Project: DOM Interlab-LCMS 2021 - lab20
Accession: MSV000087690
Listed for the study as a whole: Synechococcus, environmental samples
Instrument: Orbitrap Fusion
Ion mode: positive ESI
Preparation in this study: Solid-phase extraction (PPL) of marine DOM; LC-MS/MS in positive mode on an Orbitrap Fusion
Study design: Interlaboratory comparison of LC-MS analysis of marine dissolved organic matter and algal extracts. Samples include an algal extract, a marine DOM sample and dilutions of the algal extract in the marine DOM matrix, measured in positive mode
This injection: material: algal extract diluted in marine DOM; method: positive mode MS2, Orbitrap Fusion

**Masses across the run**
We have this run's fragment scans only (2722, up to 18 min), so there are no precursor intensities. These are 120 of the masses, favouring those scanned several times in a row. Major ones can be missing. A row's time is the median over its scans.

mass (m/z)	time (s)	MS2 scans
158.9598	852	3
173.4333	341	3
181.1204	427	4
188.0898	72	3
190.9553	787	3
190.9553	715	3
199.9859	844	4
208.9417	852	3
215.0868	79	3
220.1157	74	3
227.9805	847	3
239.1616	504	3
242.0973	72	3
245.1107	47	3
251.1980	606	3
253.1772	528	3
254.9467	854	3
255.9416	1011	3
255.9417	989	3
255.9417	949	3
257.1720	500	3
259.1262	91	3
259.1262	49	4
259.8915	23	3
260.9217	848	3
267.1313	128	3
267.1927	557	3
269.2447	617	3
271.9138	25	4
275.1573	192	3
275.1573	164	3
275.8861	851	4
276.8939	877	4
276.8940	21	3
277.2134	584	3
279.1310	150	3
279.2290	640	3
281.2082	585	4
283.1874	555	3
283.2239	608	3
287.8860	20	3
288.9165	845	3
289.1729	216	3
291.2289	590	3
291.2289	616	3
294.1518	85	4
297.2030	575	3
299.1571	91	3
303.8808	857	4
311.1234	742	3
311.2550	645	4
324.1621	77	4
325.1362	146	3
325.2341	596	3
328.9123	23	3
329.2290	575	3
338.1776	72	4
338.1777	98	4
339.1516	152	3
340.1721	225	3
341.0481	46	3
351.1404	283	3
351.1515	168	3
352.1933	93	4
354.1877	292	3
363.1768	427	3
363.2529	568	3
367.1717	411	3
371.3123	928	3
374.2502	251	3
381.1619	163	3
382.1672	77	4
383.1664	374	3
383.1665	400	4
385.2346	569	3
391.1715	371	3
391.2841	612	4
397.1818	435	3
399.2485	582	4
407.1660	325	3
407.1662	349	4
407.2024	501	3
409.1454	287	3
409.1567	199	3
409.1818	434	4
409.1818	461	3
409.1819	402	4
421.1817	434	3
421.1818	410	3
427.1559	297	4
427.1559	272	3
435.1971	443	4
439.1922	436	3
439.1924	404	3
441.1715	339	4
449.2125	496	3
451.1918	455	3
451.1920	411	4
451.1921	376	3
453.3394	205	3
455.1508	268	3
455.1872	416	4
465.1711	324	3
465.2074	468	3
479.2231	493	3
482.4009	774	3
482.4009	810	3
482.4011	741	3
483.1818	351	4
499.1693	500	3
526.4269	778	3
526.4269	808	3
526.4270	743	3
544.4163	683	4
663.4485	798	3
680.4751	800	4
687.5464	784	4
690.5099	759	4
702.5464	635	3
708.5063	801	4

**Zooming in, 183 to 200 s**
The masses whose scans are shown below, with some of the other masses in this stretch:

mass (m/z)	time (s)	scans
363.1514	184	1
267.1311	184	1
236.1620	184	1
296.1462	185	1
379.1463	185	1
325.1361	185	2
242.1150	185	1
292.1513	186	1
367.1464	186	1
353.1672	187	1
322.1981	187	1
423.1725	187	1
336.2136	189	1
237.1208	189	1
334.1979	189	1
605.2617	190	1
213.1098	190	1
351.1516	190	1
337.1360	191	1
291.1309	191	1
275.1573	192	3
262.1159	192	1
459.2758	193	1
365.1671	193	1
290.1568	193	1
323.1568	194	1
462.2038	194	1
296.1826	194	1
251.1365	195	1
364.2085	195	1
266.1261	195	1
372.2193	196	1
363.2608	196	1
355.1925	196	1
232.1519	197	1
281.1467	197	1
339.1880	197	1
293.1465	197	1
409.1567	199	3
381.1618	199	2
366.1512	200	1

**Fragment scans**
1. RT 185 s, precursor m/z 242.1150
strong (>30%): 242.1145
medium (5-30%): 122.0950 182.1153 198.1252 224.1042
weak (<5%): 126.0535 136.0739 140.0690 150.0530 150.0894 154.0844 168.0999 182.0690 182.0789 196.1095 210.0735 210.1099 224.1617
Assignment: The ion is best explained as C15H16NO2+.
Peak formulas, by exact mass: 122.0950 C8H12N+ | 126.0535 C6H8NO2+ | 136.0739 C8H10NO+ | 140.0690 C7H10NO2+ | 150.0530 C8H8NO2+ | 150.0894 C9H12NO+ | 154.0844 C8H12NO2+ | 196.1095 C14H14N+ | 198.1252 C14H16N+ | 224.1042 C15H14NO+ | 242.1145 C15H16NO2+ precursor

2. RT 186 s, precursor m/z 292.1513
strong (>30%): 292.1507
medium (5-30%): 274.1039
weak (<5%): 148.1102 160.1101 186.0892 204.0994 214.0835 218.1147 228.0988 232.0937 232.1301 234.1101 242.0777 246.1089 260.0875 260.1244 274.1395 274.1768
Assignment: Ion formula probably C16H22NO4+.
Peak formulas, by exact mass: 148.1102 C10H14N+ | 160.1101 C11H14N+ | 186.0892 C12H12NO+ | 204.0994 C12H14NO2+ | 214.0835 C13H12NO2+ | 218.1147 C13H16NO2+ | 228.0988 C14H14NO2+ | 232.0937 C13H14NO3+ | 232.1301 C14H18NO2+ | 234.1101 C13H16NO3+ | 246.1089 C14H16NO3+ | 260.1244 C15H18NO3+ | 292.1507 C16H22NO4+ precursor

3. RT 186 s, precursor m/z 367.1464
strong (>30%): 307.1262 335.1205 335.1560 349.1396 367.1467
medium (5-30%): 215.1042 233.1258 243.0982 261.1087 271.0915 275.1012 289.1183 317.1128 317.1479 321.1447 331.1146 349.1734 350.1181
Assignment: Ion formula C17H23N2O7+; adduct and structure open. This scan alone may not settle the call.

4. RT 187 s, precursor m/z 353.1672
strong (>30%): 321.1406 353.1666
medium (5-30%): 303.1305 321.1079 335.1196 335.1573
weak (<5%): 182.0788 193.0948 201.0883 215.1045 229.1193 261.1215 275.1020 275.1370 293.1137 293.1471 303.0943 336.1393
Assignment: Ion formula probably C17H25N2O6+.
Peak formulas, by exact mass: 182.0788 C9H12NO3+ | 193.0948 C10H13N2O2+ | 201.0883 C13H13O2+ | 215.1045 C14H15O2+ | 229.1193 C15H17O2+ | 293.1471 C15H21N2O4+ | 303.1305 C16H19N2O4+ | 321.1406 C16H21N2O5+ | 335.1573 C17H23N2O5+ | 336.1393 C17H22NO6+ | 353.1666 C17H25N2O6+ precursor

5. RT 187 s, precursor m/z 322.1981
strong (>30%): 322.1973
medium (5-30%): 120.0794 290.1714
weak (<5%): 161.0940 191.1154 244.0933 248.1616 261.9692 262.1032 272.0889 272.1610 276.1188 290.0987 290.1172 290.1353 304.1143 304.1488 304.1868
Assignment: Ion formula probably C18H28NO4+.

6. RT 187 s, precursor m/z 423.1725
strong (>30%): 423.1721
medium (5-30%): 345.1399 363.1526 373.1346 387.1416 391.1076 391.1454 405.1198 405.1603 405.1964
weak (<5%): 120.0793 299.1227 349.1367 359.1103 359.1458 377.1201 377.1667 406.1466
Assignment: Ion formula probably C20H27N2O8+.
Peak formulas, by exact mass: 120.0793 C8H10N+ | 345.1399 C18H21N2O5+ | 373.1346 C19H21N2O6+ | 377.1667 C19H25N2O6+ | 391.1454 C19H23N2O7+ | 405.1603 C20H25N2O7+ | 423.1721 C20H27N2O8+ precursor

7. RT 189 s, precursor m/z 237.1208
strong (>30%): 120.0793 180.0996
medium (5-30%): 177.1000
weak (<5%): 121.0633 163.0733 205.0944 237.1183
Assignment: Likely methyl (2S)-2-[(2-aminoacetyl)amino]-3-phenylpropanoate, COC(=O)C(Cc1ccccc1)NC(=O)CN or a close isomer (C12H16N2O3, [M+H]+). Class: Carboxylic acids and derivatives.
Peak formulas, by exact mass: 120.0793 C8H10N+ | 177.1000 C10H13N2O+ | 180.0996 C10H14NO2+ | 237.1183 C12H17N2O3+ precursor

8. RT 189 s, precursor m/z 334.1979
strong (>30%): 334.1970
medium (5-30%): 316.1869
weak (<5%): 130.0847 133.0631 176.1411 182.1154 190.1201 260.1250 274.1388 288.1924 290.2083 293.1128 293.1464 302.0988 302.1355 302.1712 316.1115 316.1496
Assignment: Likely formula C19H27NO4 ([M+H]+, ion C19H28NO4+).
Candidates for C19H27NO4 [M+H]+, with the chance of each: Drotebanol, COc1ccc2c(c1OC)C13CCN(C)C(C2)C1(O)CCC(O)C3 0.51 | C=C1CC(O)C2C(OC(=O)C2N2CCCCC2)C2C(C)C(=O)CC12 0.06 | something else 0.43
Peak formulas, by exact mass: 130.0847 C6H12NO2+ | 133.0631 C9H9O+ | 176.1411 C12H18N+ | 182.1154 C10H16NO2+ | 190.1201 C12H16NO+ | 260.1250 C15H18NO3+ | 288.1924 C18H26NO2+ | 290.2083 C18H28NO2+ | 302.1712 C18H24NO3+ | 316.1869 C19H26NO3+ | 334.1970 C19H28NO4+ precursor

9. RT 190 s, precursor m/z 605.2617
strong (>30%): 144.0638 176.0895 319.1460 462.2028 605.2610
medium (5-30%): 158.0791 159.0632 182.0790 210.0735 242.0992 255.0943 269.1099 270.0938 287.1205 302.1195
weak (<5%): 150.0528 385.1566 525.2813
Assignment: Likely formula C25H40N4O13 ([M+H]+, ion C25H41N4O13+). Class: Carboxylic acids and derivatives.
Candidates for C25H40N4O13 [M+H]+, with the chance of each: COC(=O)CCC(NC(=O)CCC(NC(=O)CCC(NC(=O)CCC(N)C(=O)OC)C(=O)OC)C(=O)OC)C(=O)OC (in silico) 0.15 | something else 0.85
Peak formulas, by exact mass: 144.0638 C6H10NO3+ | 158.0791 C7H12NO3+ | 159.0632 C7H11O4+ | 176.0895 C7H14NO4+ | 182.0790 C9H12NO3+ | 210.0735 C10H12NO4+ | 242.0992 C11H16NO5+ | 255.0943 C11H15N2O5+ | 269.1099 C12H17N2O5+ | 270.0938 C12H16NO6+ | 287.1205 C12H19N2O6+ | 302.1195 C13H20NO7+ | 319.1460 C13H23N2O7+ | 462.2028 C19H32N3O10+ | 605.2610 C25H41N4O13+ precursor

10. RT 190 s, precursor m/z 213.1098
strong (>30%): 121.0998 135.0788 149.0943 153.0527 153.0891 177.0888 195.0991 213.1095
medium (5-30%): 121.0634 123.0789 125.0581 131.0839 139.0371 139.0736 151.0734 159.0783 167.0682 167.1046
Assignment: Ion formula C11H17O4+; adduct and structure open.
Peak formulas, by exact mass: 121.0634 C8H9O+ | 121.0998 C9H13+ | 123.0789 C8H11O+ | 125.0581 C7H9O2+ | 131.0839 C10H11+ | 135.0788 C9H11O+ | 139.0371 C7H7O3+ | 139.0736 C8H11O2+ | 149.0943 C10H13O+ | 151.0734 C9H11O2+ | 153.0527 C8H9O3+ | 153.0891 C9H13O2+ | 159.0783 C11H11O+ | 167.0682 C9H11O3+ | 167.1046 C10H15O2+ | 177.0888 C11H13O2+ | 195.0991 C11H15O3+ | 213.1095 C11H17O4+ precursor

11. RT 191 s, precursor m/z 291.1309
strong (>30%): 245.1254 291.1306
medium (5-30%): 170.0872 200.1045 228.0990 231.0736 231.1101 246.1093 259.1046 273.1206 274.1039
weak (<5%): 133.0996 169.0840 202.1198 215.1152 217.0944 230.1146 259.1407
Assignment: Ion formula C15H19N2O4+; adduct and structure open.
Peak formulas, by exact mass: 133.0996 C10H13+ | 169.0840 C9H13O3+ | 200.1045 C13H14NO+ | 202.1198 C13H16NO+ | 215.1152 C13H15N2O+ | 217.0944 C12H13N2O2+ | 228.0990 C14H14NO2+ | 230.1146 C14H16NO2+ | 231.0736 C12H11N2O3+ | 231.1101 C13H15N2O2+ | 245.1254 C14H17N2O2+ | 246.1093 C14H16NO3+ | 259.1046 C14H15N2O3+ | 273.1206 C15H17N2O3+ | 274.1039 C15H16NO4+ | 291.1306 C15H19N2O4+ precursor

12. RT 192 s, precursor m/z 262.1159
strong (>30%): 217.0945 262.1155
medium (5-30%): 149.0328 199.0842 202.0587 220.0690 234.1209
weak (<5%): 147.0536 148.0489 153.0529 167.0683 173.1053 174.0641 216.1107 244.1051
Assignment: Likely Imazapyr, CC(C)C1(C)NC(c2ncccc2C(=O)O)=NC1=O (C13H15N3O3, [M+H]+). Class: Carboxylic acids and derivatives.
Candidates for C13H15N3O3 [M+H]+, with the chance of each: Imazapyr, CC(C)C1(C)NC(c2ncccc2C(=O)O)=NC1=O 0.85 | something else 0.15
Peak formulas, by exact mass: 148.0489 C7H6N3O+ | 149.0328 C7H5N2O2+ | 167.0683 C9H11O3+ | 173.1053 C11H13N2+ | 174.0641 C9H8N3O+ | 199.0842 C12H11N2O+ | 202.0587 C10H8N3O2+ | 216.1107 C12H14N3O+ | 217.0945 C12H13N2O2+ | 220.0690 C10H10N3O3+ | 234.1209 C12H16N3O2+ | 262.1155 C13H16N3O3+ precursor

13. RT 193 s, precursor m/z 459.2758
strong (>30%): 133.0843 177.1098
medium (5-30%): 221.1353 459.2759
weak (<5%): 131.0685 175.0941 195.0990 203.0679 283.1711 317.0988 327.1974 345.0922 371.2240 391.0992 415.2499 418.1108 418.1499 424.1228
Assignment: Likely decaethylene glycol, OCCOCCOCCOCCOCCOCCOCCOCCOCCOCCO (C20H42O11, [M+H]+). Class: Organooxygen compounds.
Candidates for C20H42O11 [M+H]+, with the chance of each: decaethylene glycol, OCCOCCOCCOCCOCCOCCOCCOCCOCCOCCO 0.80 | something else 0.20
Peak formulas, by exact mass: 133.0843 C6H13O3+ from *CCOCCOCCO | 177.1098 C8H17O4+ from *CCOCCOCCOCCO | 221.1353 C10H21O5+ from *CCOCCOCCOCCOCCO | 459.2759 C20H43O11+ precursor

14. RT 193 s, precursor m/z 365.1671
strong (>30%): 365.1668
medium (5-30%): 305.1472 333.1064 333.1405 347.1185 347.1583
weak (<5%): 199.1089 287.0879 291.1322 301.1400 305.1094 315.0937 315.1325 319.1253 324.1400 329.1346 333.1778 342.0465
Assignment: Ion formula C18H25N2O6+; adduct and structure open.

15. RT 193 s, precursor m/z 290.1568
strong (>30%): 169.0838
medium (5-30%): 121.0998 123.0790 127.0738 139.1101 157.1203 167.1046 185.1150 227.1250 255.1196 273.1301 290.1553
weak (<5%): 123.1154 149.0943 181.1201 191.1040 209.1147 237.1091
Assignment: Ion formula C13H24NO6+; adduct and structure open.
Peak formulas, by exact mass: 121.0998 C9H13+ | 123.0790 C8H11O+ | 127.0738 C7H11O2+ | 139.1101 C9H15O+ | 157.1203 C9H17O2+ | 167.1046 C10H15O2+ | 169.0838 C9H13O3+ | 185.1150 C10H17O3+ | 227.1250 C12H19O4+ | 255.1196 C13H19O5+ | 273.1301 C13H21O6+ | 290.1553 C13H24NO6+ precursor

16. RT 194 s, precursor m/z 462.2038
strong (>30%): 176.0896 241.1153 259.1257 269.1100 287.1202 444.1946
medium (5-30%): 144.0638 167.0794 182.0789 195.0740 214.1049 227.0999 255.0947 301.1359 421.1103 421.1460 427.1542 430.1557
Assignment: Precursor loses C8H13NO5 to 259.1257. Formula candidates: C19H32N3O10+ 0.84. If right, neutral C19H31N3O10, [M+H]+. If C19H32N3O10+: assigned product ions: 301.1359 C13H21N2O6+, 287.1202 C12H19N2O6+, 269.1100 C12H17N2O5+, 259.1257 C11H19N2O5+, 255.0947 C11H15N2O5+, 241.1153 C11H17N2O4+, 227.0999 C10H15N2O4+, 214.1049 C10H16NO4+, 195.0740 C9H11N2O3+, 182.0789 C9H12NO3+, 176.0896 C7H14NO4+, 167.0794 C8H11N2O2+, 144.0638 C6H10NO3+. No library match.

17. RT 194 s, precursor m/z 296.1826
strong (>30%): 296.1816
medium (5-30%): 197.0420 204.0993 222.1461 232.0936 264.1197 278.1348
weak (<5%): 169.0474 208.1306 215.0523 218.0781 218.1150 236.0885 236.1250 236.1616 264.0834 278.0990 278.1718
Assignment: Precursor loses H2O to 278.1718, C2H4O2 to 236.1616. By mass alone: 169.0474 C8H9O4+. No confident formula. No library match.

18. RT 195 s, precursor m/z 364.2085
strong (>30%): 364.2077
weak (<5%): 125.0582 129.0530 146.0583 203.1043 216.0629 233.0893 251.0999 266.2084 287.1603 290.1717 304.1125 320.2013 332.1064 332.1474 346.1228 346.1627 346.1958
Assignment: Ion formula probably C20H30NO5+.

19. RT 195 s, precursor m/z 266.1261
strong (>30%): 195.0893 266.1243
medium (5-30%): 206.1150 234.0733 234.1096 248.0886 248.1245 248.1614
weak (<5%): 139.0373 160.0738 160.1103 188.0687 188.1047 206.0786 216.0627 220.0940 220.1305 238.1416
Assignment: By mass alone: 160.1103 C11H14N+. No confident formula. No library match.

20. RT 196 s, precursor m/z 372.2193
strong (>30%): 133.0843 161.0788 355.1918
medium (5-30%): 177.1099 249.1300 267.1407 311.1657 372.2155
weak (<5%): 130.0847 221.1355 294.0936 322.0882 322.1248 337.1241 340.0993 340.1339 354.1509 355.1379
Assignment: Likely formula C15H30O9 ([M+NH4]+, ion C15H34NO9+). Class: Carboxylic acids and derivatives.
Candidates for C15H30O9 [M+NH4]+, with the chance of each: O=C(O)CCOCCOCCOCCOCCOCCOCCO 0.22 | something else 0.78
Peak formulas, by exact mass: 133.0843 C6H13O3+ | 161.0788 C7H13O4+ | 177.1099 C8H17O4+ | 267.1407 C11H23O7+ | 311.1657 C13H27O8+ | 355.1918 C15H31O9+ | 372.2155 C15H34NO9+ precursor

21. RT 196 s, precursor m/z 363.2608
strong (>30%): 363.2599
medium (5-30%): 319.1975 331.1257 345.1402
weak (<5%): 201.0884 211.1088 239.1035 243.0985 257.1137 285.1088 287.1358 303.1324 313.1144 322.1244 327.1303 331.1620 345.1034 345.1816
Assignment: No confident formula. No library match.

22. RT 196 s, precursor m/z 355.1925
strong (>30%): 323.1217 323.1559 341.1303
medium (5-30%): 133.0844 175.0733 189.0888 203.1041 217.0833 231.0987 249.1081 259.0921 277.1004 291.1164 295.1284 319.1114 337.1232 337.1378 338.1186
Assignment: Appears at about the same time as scan 20, and together they fit one molecule, C15H30O9, as [M+NH4]+ there and [M+H]+ here. Without that clue: By mass alone: 133.0844 C6H13O3+. No confident formula. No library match.

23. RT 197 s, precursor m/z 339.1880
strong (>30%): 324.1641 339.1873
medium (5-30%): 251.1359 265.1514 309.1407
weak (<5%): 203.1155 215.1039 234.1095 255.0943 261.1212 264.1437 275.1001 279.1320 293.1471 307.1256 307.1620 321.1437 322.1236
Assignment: Ion formula probably C17H27N2O5+.
Peak formulas, by exact mass: 234.1095 C13H16NO3+ | 251.1359 C13H19N2O3+ | 265.1514 C14H21N2O3+ | 293.1471 C15H21N2O4+ | 309.1407 C15H21N2O5+ | 324.1641 C16H24N2O5+• | 339.1873 C17H27N2O5+ precursor

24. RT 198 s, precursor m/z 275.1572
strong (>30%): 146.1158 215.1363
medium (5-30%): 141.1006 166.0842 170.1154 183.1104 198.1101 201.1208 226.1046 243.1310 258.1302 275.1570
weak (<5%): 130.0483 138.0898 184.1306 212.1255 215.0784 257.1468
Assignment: Likely formula C12H22N2O5 ([M+H]+, ion C12H23N2O5+). Class: Carboxylic acids and derivatives.
Peak formulas, by exact mass: 141.1006 C7H13N2O+ | 146.1158 C7H16NO2+ | 166.0842 C9H12NO2+ | 170.1154 C9H16NO2+ | 183.1104 C9H15N2O2+ | 198.1101 C10H16NO3+ | 201.1208 C9H17N2O3+ | 215.1363 C10H19N2O3+ | 226.1046 C11H16NO4+ | 243.1310 C11H19N2O4+ | 258.1302 C12H20NO5+ | 275.1570 C12H23N2O5+ precursor

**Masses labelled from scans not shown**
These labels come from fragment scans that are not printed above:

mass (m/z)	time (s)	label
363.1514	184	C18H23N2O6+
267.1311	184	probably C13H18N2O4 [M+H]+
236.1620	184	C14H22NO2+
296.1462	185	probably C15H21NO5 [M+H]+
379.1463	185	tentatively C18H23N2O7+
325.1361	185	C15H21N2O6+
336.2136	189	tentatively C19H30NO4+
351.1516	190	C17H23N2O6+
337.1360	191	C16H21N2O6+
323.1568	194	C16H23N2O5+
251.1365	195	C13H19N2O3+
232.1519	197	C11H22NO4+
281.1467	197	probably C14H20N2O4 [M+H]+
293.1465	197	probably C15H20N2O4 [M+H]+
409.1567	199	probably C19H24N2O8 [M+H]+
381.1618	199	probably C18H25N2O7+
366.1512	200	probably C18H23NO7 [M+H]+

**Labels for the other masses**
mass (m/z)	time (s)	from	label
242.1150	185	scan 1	C15H16NO2+
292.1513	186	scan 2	tentatively C16H22NO4+
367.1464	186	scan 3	probably C17H23N2O7+
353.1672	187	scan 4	tentatively C17H25N2O6+
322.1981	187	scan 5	tentatively C18H28NO4+
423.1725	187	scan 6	tentatively C20H27N2O8+
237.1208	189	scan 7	likely methyl (2S)-2-[(2-aminoacetyl)amino]-3-phenylpropanoate or an isomer, C12H16N2O3 [M+H]+
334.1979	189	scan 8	probably C19H27NO4 [M+H]+
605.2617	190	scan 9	probably C25H40N4O13 [M+H]+
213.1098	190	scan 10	C11H17O4+
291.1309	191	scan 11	C15H19N2O4+
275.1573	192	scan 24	probably C12H22N2O5 [M+H]+
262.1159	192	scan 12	likely Imazapyr, C13H15N3O3 [M+H]+
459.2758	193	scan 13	likely decaethylene glycol, C20H42O11 [M+H]+, usually a lab contaminant
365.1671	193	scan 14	probably C18H25N2O6+
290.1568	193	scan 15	C13H24NO6+
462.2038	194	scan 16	unassigned
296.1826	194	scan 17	unassigned
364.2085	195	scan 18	tentatively C20H30NO5+
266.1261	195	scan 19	unassigned
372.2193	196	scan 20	probably C15H30O9 [M+NH4]+, in a PEG-type series, so probably a contaminant
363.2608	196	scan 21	unassigned
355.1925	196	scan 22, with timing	probably [M+H]+ of the molecule that gives 372.2193 (C15H30O9), in a PEG-type series, so probably a contaminant
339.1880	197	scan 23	tentatively C17H27N2O5+

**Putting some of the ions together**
- At 196 s, 2 masses probably come from one molecule, C15H30O9, in a PEG-type series, so probably a contaminant: 372.2193 [M+NH4]+ and 355.1925 [M+H]+.